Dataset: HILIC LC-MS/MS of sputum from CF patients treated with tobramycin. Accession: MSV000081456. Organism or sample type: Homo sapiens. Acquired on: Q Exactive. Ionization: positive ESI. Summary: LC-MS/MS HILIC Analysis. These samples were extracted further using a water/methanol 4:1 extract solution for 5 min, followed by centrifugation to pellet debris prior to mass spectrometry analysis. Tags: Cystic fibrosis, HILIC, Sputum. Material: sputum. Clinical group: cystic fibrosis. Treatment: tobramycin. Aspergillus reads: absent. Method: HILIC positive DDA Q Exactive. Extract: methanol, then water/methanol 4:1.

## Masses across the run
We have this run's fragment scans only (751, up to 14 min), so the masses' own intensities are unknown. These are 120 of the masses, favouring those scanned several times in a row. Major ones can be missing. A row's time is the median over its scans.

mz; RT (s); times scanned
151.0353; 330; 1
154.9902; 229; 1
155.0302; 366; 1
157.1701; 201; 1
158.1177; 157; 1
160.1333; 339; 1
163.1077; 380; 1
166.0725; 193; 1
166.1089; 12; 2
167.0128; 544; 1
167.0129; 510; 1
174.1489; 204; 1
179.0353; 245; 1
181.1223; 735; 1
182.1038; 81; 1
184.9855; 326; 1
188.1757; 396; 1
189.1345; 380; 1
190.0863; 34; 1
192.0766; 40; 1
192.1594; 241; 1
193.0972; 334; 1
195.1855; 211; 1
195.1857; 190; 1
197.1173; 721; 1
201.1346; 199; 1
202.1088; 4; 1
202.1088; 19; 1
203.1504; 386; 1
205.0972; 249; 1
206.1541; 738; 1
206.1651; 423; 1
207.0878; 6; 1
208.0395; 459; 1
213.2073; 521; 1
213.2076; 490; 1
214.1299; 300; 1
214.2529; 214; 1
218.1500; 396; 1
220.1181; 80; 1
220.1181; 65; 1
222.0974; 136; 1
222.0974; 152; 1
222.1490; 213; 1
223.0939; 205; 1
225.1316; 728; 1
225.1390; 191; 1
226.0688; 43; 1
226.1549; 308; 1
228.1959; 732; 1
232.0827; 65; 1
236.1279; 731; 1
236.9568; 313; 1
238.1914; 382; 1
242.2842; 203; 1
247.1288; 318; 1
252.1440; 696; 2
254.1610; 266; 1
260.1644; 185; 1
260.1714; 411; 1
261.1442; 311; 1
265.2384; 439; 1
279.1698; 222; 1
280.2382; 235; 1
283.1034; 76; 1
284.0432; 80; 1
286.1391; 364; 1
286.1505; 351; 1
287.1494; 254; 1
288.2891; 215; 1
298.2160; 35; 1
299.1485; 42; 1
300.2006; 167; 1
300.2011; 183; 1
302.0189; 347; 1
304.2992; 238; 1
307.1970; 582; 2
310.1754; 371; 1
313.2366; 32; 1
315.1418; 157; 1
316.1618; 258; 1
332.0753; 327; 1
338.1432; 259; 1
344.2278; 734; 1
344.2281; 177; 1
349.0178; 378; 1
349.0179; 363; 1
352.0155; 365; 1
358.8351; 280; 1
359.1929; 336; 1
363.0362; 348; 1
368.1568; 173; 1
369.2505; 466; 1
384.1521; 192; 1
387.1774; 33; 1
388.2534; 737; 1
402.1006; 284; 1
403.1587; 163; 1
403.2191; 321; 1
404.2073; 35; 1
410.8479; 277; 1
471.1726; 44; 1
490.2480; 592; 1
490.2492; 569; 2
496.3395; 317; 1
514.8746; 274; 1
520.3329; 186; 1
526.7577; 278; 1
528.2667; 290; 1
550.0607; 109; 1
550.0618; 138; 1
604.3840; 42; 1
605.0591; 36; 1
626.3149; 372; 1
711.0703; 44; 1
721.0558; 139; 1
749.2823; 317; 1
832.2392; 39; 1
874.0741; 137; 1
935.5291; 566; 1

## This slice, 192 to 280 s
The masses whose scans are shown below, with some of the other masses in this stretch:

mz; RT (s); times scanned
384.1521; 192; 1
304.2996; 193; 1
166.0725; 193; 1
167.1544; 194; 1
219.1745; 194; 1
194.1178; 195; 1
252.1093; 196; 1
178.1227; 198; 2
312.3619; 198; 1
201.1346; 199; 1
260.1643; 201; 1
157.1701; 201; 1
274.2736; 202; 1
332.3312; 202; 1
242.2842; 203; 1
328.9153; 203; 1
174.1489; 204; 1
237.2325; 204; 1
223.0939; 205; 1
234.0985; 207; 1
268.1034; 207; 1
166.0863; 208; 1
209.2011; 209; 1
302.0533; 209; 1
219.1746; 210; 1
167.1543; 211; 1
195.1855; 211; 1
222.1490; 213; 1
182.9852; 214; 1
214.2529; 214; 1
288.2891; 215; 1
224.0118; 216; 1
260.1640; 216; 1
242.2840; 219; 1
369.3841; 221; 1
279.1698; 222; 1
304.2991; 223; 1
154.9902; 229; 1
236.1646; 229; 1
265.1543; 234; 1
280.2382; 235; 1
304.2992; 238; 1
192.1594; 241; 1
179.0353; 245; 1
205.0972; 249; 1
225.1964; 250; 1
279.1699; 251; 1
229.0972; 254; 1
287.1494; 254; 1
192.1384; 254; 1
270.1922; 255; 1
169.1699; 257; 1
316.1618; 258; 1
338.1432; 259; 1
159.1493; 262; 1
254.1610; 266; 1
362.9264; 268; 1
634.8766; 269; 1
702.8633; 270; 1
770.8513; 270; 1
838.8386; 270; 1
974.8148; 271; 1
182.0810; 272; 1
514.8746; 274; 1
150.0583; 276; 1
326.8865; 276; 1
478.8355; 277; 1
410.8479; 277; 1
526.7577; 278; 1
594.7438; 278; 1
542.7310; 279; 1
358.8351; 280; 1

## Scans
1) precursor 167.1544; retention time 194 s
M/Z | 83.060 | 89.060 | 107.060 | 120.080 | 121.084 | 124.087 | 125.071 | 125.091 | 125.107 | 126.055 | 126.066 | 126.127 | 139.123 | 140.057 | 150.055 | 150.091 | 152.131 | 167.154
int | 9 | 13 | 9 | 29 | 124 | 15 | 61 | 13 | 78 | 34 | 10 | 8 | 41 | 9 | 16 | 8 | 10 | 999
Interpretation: The ion is C10H19N2+. A better scan would help confirm this.

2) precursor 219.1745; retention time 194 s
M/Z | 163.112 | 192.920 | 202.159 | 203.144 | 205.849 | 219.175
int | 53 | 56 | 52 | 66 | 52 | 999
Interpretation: The ion is C15H23O+.

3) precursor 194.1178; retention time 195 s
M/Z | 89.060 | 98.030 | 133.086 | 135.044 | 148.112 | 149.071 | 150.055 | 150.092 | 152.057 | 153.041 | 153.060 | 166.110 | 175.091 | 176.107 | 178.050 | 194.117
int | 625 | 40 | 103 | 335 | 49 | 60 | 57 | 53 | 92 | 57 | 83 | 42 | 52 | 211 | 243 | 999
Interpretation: The ion is C11H16NO2+. A better scan would help confirm this.
Candidates for C11H15NO2 [M+H]+, with the chance of each: 3,4-Methylenedioxy-N-methylamphetamine (MDMA), CNC(C)Cc1ccc2c(c1)OCO2 4% | 1,3-Benzodioxolylbutanamine, CCC(N)Cc1ccc2c(c1)OCO2 4% | 3,4-Methylenedioxyphentermine, CC(C)(N)Cc1ccc2c(c1)OCO2 3% | not listed 89%
Assigned peaks: 194.117 = C11H16NO2+ precursor | 176.107 = C11H14NO+ (loss of H2O) | 150.092 = C9H12NO+ (loss of C2H4O) | 150.055 = C8H8NO2+ (loss of C3H8) | 148.112 = C10H14N+ (loss of CH2O2) | 135.044 = C8H7O2+ (loss of C3H9N)

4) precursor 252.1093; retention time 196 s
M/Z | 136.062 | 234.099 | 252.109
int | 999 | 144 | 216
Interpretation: [M+H]+ of C10H13N5O3; best candidate, uncertain: Deoxyadenosine, Nc1ncnc2c1ncn2C1CC(O)C(CO)O1.
Candidates for C10H13N5O3 [M+H]+, with the chance of each: Deoxyadenosine, Nc1ncnc2c1ncn2C1CC(O)C(CO)O1 54% | 5'-deoxyadenosine, CC1OC(n2cnc3c(N)ncnc32)C(O)C1O 5% | not listed 41%
Assigned peaks: 252.109 = C10H14N5O3+ precursor | 234.099 = C10H12N5O2+ (loss of H2O) | 136.062 = C5H6N5+

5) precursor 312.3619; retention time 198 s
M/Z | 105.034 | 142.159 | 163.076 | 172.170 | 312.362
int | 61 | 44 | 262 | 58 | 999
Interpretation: Ion formula probably C21H46N+. A better scan would help confirm this.

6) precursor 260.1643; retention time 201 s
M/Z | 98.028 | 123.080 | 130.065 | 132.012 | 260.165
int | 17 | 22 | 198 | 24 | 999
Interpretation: Ion formula probably C16H22NO2+.
Candidates for C16H21NO2 [M+H]+, with the chance of each: hexyl 2-(1H-indol-3-yl)acetate, CCCCCCOC(=O)Cc1c[nH]c2ccccc12 26% | not listed 74%
Assigned peaks: 260.165 = C16H22NO2+ precursor | 130.065 = C9H8N+ | 123.080 = C8H11O+

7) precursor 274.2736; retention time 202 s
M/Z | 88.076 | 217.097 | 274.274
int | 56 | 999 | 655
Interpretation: Ion formula probably C16H36NO2+. Some main peaks are unassigned, so the spectrum may be mixed.

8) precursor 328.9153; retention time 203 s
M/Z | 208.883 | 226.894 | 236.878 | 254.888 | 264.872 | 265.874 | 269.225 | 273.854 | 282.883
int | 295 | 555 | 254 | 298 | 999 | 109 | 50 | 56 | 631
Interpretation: Likely inorganic or metal-containing ion.

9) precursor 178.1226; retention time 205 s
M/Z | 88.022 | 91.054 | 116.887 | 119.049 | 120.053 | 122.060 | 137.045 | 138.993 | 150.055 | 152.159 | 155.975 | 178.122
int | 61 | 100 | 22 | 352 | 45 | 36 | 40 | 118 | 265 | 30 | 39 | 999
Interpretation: The ion is C11H16NO+.

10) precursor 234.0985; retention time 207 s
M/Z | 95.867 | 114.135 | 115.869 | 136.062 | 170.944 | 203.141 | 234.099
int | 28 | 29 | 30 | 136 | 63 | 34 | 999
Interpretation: Ion formula probably C10H12N5O2+. A better scan would help confirm this.

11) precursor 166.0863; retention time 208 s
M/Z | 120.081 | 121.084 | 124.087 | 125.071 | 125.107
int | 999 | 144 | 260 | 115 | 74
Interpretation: Tentatively Phenylalanine, NC(Cc1ccccc1)C(=O)O or a related isomer (C9H11NO2, [M+H]+). Likely class: Carboxylic acids and derivatives.
Candidates for C9H11NO2 [M+H]+, with the chance of each: Phenylalanine, NC(Cc1ccccc1)C(=O)O 45% | not listed 55%
Assigned peaks: 120.081 = C8H10N+ (loss of CH2O2)

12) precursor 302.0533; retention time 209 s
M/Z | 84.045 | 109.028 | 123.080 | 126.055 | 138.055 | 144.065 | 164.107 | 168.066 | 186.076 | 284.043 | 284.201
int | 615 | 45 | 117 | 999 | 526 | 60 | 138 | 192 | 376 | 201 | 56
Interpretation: Ion C8H16NO9S+, likely [M+H]+ of C8H15NO9S; structure open.
Candidates for C8H15NO9S [M+H]+, with the chance of each: N-Acetylglucosamine 6-sulfate, CC(=O)NC1C(O)OC(COS(=O)(=O)O)C(O)C1O 36% | not listed 64%
Assigned peaks: 284.043 = C8H14NO8S+ (loss of H2O) | 144.065 = C6H10NO3+ | 138.055 = C7H8NO2+ | 126.055 = C6H8NO2+ | 123.080 = C8H11O+ | 109.028 = C6H5O2+ | 84.045 = C4H6NO+

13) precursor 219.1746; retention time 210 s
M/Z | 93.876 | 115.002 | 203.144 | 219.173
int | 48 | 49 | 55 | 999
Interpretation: The ion is C15H23O+. A better scan would help confirm this.

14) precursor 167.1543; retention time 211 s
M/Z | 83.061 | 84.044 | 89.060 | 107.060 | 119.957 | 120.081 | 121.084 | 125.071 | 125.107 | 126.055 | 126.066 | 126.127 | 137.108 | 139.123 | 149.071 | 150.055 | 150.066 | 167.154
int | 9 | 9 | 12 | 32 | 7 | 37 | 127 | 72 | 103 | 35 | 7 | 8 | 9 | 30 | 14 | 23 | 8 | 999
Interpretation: The ion is C10H19N2+. A better scan would help confirm this.

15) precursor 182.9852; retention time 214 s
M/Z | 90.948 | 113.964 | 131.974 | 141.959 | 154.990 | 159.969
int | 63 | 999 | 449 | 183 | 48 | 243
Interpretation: Likely inorganic or metal-containing ion.

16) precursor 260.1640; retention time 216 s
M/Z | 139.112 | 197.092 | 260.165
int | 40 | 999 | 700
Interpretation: The ion is C16H22NO2+. A better scan would help confirm this. Some main peaks are unassigned, so the spectrum may be mixed.

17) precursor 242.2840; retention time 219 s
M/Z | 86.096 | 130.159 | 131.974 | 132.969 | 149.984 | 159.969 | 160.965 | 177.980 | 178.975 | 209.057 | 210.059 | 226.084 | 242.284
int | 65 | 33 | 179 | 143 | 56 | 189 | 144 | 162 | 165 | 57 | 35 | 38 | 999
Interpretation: Likely inorganic or metal-containing ion.

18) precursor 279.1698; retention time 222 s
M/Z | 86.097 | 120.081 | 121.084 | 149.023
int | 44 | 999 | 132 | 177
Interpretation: Ion C15H23N2O3+, likely [M+H]+ of C15H22N2O3; structure open. Likely class: Carboxylic acids and derivatives.
Candidates for C15H22N2O3 [M+H]+, with the chance of each: H-Phe-Leu-OH, CC(C)CC(NC(=O)C(N)Cc1ccccc1)C(=O)O 13% | Phenylalanylisoleucine, CCC(C)C(NC(=O)C(N)Cc1ccccc1)C(=O)O 5% | not listed 82%
Assigned peaks: 149.023 = C8H5O3+ | 120.081 = C8H10N+ | 86.097 = C5H12N+

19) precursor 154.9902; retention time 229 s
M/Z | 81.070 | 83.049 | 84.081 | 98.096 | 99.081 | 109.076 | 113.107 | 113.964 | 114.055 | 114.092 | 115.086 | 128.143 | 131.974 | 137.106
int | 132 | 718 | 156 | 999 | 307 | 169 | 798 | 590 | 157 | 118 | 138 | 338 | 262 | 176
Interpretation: Likely inorganic or metal-containing ion. A better scan would help confirm this.

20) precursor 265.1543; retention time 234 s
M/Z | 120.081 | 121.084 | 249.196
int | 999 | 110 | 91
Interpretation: Tentatively Phenylalanylvaline, CC(C)C(NC(=O)C(N)Cc1ccccc1)C(=O)O or a related isomer (C14H20N2O3, [M+H]+). Likely class: Carboxylic acids and derivatives.
Candidates for C14H20N2O3 [M+H]+, with the chance of each: Phenylalanylvaline, CC(C)C(NC(=O)C(N)Cc1ccccc1)C(=O)O 38% | not listed 62%
Assigned peaks: 120.081 = C8H10N+

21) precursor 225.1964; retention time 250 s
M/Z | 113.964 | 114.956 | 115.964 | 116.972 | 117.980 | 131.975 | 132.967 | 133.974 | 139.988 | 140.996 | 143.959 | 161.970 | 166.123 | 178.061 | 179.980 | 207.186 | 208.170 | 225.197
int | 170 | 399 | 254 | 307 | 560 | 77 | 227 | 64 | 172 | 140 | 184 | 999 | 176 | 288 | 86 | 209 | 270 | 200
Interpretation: Ion formula probably C13H25N2O+. This ion alone may not settle the call. Some main peaks are unassigned, so the spectrum may be mixed.

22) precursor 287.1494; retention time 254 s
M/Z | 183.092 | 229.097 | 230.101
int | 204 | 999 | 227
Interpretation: Tentative formulas, best first: C15H19N4O2+ 0.11. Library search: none.

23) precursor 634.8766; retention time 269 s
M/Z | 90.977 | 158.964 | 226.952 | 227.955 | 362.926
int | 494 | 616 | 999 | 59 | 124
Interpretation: Likely salt cluster ion.

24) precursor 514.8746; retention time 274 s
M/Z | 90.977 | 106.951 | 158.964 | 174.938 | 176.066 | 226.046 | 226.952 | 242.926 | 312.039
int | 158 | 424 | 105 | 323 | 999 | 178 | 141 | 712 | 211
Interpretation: Likely inorganic or metal-containing ion.

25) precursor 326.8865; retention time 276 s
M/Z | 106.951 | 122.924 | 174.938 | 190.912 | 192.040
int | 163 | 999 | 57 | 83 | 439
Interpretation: Likely inorganic or metal-containing ion.

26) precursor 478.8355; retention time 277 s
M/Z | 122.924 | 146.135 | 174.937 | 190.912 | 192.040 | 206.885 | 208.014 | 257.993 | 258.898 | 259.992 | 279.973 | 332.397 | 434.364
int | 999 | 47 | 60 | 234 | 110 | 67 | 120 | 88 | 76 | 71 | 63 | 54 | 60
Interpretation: Likely inorganic or metal-containing ion.

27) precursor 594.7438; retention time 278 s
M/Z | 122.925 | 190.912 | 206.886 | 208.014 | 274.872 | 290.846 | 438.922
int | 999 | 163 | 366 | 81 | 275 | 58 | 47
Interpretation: Likely inorganic or metal-containing ion.

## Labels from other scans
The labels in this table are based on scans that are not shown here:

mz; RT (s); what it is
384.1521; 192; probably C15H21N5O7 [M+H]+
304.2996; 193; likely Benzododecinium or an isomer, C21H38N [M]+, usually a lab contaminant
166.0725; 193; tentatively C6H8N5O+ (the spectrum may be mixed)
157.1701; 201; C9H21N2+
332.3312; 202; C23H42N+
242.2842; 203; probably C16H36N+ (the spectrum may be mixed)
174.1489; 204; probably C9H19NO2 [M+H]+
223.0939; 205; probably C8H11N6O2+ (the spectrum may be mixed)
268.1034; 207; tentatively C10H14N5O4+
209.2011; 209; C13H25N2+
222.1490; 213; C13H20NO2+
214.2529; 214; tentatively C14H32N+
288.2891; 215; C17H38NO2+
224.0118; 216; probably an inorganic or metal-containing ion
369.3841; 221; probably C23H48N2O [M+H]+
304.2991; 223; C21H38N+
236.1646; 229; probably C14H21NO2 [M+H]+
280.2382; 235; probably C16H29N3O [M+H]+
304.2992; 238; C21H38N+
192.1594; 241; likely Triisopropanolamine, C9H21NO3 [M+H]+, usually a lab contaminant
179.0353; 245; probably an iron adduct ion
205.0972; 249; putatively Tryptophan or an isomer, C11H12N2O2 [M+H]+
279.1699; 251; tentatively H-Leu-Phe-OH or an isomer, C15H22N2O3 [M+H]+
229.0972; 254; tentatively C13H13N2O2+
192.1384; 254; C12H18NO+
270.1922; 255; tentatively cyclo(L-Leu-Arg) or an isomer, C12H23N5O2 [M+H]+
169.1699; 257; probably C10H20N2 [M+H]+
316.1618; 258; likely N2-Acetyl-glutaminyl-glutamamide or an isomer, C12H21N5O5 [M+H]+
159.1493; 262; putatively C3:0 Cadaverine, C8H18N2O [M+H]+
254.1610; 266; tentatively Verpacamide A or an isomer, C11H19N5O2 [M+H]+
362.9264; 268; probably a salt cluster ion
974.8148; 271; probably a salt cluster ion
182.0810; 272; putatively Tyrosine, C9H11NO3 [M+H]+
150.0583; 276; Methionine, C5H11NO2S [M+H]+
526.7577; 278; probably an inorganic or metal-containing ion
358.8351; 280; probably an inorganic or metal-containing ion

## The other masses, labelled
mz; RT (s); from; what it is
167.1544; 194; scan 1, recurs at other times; probably C10H19N2+ (perhaps background, or a peak's tail)
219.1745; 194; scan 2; probably C15H23O+
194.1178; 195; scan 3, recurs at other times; probably C11H16NO2+ (perhaps background, or a peak's tail)
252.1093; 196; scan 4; tentatively Deoxyadenosine, C10H13N5O3 [M+H]+
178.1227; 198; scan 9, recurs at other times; probably C11H16NO+ (perhaps background, or a peak's tail)
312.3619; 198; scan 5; tentatively C21H46N+
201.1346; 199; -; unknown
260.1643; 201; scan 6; tentatively C16H22NO2+
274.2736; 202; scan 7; tentatively C16H36NO2+ (the spectrum may be mixed)
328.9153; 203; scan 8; probably an inorganic or metal-containing ion
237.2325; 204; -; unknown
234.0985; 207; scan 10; tentatively C10H12N5O2+
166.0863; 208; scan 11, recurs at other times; tentatively Phenylalanine or an isomer, C9H11NO2 [M+H]+ (perhaps background, or a peak's tail)
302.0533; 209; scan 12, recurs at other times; probably C8H15NO9S [M+H]+ (perhaps background, or a peak's tail)
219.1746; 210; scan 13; probably C15H23O+
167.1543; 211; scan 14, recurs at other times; probably C10H19N2+ (perhaps background, or a peak's tail)
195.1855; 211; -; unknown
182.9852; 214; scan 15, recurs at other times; probably an inorganic or metal-containing ion (perhaps background, or a peak's tail)
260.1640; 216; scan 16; probably C16H22NO2+ (the spectrum may be mixed)
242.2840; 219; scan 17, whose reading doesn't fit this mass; unknown
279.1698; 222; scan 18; probably C15H22N2O3 [M+H]+
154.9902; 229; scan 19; probably an inorganic or metal-containing ion
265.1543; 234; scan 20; tentatively Phenylalanylvaline or an isomer, C14H20N2O3 [M+H]+
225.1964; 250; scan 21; tentatively C13H25N2O+ (the spectrum may be mixed)
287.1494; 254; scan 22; unknown
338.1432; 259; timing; probably [M+Na]+ of the molecule that gives 316.1618 (likely N2-Acetyl-glutaminyl-glutamamide or an isomer)
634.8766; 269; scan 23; probably a salt cluster ion
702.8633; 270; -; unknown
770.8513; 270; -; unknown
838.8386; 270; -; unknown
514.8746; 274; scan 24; probably an inorganic or metal-containing ion
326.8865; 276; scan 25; probably an inorganic or metal-containing ion
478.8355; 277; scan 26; probably an inorganic or metal-containing ion
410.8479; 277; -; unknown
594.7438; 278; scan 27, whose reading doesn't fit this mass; unknown
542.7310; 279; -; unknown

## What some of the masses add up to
- At 258 s, 2 masses probably come from one molecule, likely N2-Acetyl-glutaminyl-glutamamide or an isomer (C12H21N5O5): 316.1618 [M+H]+ and 338.1432 [M+Na]+.